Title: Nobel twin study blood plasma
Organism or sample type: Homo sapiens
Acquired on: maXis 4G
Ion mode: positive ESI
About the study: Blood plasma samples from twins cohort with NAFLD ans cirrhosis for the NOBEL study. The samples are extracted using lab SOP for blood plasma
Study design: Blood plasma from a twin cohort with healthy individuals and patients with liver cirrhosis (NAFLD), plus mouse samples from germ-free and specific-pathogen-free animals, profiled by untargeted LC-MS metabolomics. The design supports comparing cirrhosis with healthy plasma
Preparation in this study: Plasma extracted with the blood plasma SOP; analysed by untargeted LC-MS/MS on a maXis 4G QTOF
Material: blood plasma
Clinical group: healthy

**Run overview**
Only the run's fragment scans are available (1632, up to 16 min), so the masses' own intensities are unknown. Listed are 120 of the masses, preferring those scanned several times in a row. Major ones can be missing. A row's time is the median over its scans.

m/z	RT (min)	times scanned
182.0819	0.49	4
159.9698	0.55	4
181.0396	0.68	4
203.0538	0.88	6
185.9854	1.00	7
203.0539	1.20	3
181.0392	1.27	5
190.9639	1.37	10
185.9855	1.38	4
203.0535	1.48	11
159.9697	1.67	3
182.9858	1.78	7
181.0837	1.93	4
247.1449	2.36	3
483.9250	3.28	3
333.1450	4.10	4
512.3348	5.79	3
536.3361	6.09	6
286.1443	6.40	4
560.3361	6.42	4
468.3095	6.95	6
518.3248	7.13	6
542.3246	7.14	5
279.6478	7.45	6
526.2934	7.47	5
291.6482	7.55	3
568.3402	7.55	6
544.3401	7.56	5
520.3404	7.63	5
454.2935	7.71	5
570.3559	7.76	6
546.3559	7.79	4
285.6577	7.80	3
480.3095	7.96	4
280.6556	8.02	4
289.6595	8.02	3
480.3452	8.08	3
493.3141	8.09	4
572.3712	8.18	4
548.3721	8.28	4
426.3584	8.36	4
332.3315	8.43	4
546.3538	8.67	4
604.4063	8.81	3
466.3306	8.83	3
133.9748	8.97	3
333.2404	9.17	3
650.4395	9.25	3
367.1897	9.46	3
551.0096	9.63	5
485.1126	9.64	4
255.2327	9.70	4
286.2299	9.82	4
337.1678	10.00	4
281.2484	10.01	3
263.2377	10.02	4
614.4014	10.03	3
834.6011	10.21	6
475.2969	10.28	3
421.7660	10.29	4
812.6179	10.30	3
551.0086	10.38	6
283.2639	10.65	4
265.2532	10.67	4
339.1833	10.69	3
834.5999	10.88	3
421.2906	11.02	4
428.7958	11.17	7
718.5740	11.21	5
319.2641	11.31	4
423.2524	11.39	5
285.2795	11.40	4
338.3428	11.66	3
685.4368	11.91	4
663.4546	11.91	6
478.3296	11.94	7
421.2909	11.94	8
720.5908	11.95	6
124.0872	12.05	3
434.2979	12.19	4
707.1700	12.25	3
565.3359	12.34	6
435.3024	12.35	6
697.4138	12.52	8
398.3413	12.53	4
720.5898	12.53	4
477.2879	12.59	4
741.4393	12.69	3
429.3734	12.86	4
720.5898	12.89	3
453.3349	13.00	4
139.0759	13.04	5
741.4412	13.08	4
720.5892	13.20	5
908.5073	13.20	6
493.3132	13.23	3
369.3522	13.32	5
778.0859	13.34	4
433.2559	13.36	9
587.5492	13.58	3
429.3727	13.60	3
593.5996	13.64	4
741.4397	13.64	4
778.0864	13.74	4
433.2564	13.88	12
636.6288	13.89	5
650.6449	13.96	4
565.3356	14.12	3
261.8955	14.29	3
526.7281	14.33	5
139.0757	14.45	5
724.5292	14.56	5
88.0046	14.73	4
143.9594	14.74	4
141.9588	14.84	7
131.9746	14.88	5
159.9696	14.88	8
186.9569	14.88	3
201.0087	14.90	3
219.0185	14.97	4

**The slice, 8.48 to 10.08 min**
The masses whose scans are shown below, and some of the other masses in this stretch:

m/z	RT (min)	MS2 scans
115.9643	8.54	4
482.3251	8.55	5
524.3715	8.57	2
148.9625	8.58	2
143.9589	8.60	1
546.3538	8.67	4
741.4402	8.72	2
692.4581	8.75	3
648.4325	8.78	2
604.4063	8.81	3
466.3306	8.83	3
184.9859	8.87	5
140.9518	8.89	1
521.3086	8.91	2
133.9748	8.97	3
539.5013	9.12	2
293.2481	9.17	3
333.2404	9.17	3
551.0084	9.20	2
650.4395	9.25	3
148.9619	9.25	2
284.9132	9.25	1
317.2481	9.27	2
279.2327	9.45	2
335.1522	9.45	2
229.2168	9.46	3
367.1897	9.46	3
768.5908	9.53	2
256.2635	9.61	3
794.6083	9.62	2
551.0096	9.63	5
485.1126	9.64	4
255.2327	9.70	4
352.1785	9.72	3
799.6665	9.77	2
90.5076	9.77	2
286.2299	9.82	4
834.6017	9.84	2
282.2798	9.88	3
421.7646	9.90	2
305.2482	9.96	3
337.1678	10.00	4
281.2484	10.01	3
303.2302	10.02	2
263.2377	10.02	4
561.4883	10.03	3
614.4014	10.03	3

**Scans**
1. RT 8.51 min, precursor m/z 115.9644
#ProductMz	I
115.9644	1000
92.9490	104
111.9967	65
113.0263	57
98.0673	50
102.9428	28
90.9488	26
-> Reads as inorganic or metal-containing ion. This scan alone may not settle the call.

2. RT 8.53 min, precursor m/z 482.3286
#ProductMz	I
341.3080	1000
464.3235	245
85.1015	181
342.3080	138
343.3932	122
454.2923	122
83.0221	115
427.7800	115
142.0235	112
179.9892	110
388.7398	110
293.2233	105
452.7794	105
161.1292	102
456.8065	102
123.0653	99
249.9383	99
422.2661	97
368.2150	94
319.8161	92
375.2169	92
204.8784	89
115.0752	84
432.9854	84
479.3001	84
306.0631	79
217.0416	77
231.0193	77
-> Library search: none. No confident formula. Neutral losses: C2H8NO4P to 341.3080.

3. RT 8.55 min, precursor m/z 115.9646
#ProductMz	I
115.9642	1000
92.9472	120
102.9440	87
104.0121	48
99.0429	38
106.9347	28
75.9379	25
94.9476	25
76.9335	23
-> Reads as inorganic or metal-containing ion.

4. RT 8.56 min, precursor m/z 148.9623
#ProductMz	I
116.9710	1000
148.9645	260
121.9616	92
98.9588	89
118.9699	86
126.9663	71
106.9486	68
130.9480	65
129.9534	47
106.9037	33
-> Reads as inorganic or metal-containing ion.

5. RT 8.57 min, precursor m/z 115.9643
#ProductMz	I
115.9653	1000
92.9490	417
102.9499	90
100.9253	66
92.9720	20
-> Reads as inorganic or metal-containing ion.

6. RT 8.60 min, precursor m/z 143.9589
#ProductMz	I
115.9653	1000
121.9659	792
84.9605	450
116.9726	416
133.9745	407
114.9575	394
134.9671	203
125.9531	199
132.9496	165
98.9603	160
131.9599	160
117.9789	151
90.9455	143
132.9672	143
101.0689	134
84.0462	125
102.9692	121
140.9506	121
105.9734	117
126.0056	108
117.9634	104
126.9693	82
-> Reads as inorganic or metal-containing ion.

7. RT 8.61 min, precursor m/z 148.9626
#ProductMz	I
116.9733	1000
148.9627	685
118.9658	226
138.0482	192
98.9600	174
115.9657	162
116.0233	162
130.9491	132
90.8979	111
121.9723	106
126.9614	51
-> Reads as inorganic or metal-containing ion.

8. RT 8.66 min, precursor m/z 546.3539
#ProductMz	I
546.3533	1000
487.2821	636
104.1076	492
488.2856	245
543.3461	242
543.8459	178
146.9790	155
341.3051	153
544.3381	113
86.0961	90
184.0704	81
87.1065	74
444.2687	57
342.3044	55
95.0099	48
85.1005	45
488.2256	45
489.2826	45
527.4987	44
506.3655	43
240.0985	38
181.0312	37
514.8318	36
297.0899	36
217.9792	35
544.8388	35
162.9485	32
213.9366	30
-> A weak lead: LPC 18:0, C26H54NO7P, [M+Na]+.
Assigned peaks:
  85.1005 C6H13+
  86.0961 C5H12N+
  95.0099 C3H4NaO2+
  104.1076 C5H14NO+
  341.3051 C21H41O3+
  487.2821 C23H45NaO7P+
  546.3533 C26H54NNaO7P+ (precursor)

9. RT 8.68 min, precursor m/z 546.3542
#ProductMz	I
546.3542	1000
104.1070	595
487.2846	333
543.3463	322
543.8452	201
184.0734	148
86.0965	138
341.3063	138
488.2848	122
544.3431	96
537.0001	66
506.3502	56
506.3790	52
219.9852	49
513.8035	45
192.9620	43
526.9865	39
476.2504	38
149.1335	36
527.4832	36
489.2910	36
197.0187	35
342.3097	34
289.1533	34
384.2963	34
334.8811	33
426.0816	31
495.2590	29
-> A weak lead: LPC 18:0, C26H54NO7P, [M+Na]+.
Assigned peaks:
  86.0965 C5H12N+
  104.1070 C5H14NO+
  197.0187 C3H11NaO6P+
  289.1533 C12H27NaO4P+
  341.3063 C21H41O3+
  546.3542 C26H54NNaO7P+ (precursor)

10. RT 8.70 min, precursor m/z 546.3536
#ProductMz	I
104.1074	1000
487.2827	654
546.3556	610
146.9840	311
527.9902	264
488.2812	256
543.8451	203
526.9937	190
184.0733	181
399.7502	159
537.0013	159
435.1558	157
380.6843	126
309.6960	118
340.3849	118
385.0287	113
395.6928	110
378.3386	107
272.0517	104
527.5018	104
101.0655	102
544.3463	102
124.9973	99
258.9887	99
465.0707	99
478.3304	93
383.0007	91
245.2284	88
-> Probably LPC 18:0, C26H54NO7P, as [M+Na]+.

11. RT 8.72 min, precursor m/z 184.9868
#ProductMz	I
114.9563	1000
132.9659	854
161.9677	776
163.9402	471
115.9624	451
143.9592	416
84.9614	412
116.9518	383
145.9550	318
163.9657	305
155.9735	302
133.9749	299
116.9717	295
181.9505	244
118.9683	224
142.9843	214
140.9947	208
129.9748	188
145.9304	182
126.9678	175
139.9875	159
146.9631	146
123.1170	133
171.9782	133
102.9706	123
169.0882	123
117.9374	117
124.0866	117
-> Reads as inorganic or metal-containing ion.

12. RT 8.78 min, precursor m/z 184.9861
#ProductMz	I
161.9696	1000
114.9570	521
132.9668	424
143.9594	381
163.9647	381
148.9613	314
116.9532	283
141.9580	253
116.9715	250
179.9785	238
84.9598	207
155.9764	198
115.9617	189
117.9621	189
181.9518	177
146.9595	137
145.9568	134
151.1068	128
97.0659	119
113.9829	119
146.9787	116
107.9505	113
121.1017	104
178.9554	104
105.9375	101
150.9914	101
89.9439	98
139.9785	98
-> Reads as inorganic or metal-containing ion.

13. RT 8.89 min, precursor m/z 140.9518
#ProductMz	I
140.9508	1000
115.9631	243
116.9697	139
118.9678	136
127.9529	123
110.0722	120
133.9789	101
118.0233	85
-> Reads as inorganic or metal-containing ion.

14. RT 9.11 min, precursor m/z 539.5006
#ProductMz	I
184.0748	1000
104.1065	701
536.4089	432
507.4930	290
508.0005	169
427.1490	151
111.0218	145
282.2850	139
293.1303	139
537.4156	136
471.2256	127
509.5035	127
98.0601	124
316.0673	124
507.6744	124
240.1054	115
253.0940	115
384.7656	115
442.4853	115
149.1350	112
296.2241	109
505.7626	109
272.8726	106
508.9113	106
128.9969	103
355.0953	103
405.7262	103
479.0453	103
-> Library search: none. No confident formula.

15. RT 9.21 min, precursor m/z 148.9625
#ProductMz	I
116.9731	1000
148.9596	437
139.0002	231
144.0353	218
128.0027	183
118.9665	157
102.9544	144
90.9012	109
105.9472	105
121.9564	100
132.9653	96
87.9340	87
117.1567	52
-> Reads as inorganic or metal-containing ion.

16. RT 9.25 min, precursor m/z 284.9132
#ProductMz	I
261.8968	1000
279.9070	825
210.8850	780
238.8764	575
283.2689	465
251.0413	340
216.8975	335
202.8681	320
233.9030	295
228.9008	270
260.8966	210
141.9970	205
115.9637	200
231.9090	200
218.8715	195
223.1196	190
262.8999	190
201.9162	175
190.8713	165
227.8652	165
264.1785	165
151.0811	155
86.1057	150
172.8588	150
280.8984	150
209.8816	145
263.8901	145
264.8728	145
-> Reads as inorganic or metal-containing ion.

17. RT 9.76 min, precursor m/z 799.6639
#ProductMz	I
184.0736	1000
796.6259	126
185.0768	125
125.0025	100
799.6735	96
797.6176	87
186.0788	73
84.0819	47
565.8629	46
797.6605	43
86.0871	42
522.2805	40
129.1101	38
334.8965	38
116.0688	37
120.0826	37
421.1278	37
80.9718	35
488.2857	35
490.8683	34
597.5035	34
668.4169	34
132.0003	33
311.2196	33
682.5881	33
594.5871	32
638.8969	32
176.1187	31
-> Probably SM 41:2;O2, C46H91N2O6P, as [M+H]+. This scan alone may not settle the call.
Assigned peaks:
  184.0736 C5H15NO4P+
  799.6735 C46H92N2O6P+ (precursor)

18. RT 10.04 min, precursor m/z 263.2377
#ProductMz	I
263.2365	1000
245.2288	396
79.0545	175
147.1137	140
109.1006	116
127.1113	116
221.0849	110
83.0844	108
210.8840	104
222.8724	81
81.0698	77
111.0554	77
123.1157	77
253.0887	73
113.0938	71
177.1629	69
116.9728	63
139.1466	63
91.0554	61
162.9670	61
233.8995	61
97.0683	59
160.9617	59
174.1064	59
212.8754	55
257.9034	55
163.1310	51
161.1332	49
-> Tentative composition C18H31O+. Possibly formed in the source.

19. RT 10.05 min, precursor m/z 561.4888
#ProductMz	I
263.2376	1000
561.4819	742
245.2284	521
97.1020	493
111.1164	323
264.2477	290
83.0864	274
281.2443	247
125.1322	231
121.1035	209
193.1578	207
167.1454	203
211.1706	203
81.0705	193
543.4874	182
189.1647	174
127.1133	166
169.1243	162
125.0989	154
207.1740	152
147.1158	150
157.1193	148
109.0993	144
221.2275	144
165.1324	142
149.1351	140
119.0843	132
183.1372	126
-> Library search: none. No confident formula.

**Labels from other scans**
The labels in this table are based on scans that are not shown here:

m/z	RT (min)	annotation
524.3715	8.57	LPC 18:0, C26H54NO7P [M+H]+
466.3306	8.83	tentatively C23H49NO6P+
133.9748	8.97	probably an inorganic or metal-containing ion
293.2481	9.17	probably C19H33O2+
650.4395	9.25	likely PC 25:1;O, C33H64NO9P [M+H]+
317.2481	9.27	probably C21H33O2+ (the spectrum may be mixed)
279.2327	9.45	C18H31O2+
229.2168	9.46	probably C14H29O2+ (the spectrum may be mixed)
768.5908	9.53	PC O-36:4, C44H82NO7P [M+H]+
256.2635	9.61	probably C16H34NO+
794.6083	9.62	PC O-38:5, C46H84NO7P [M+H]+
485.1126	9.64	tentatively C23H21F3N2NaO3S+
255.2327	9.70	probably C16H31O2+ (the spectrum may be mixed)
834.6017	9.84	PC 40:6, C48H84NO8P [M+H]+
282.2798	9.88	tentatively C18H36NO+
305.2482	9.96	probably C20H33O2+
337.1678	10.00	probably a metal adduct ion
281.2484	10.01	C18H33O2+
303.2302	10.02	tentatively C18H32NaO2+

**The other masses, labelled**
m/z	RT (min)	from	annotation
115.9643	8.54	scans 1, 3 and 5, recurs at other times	probably an inorganic or metal-containing ion (perhaps background, or a peak's tail)
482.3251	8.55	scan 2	no label
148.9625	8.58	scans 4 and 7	probably an inorganic or metal-containing ion
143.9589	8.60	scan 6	probably an inorganic or metal-containing ion
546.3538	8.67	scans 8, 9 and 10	likely LPC 18:0, C26H54NO7P [M+Na]+
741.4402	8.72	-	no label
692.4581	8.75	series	likely a PEG-type polymer or detergent, one of a series with steps of C2H4O
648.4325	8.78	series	likely a PEG-type polymer or detergent, one of a series with steps of C2H4O
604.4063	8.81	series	likely a PEG-type polymer or detergent, one of a series with steps of C2H4O
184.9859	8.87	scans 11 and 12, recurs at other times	probably an inorganic or metal-containing ion (perhaps background, or a peak's tail)
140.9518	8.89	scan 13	probably an inorganic or metal-containing ion
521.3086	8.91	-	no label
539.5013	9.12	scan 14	no label
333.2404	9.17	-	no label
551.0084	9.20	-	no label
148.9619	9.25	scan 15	probably an inorganic or metal-containing ion
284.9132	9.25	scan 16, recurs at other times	probably an inorganic or metal-containing ion (perhaps background, or a peak's tail)
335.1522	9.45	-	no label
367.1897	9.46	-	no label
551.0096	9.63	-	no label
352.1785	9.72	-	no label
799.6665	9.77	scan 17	likely SM 41:2;O2, C46H91N2O6P [M+H]+
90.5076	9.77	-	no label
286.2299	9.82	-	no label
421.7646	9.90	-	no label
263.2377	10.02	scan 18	tentatively C18H31O+
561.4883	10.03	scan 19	no label
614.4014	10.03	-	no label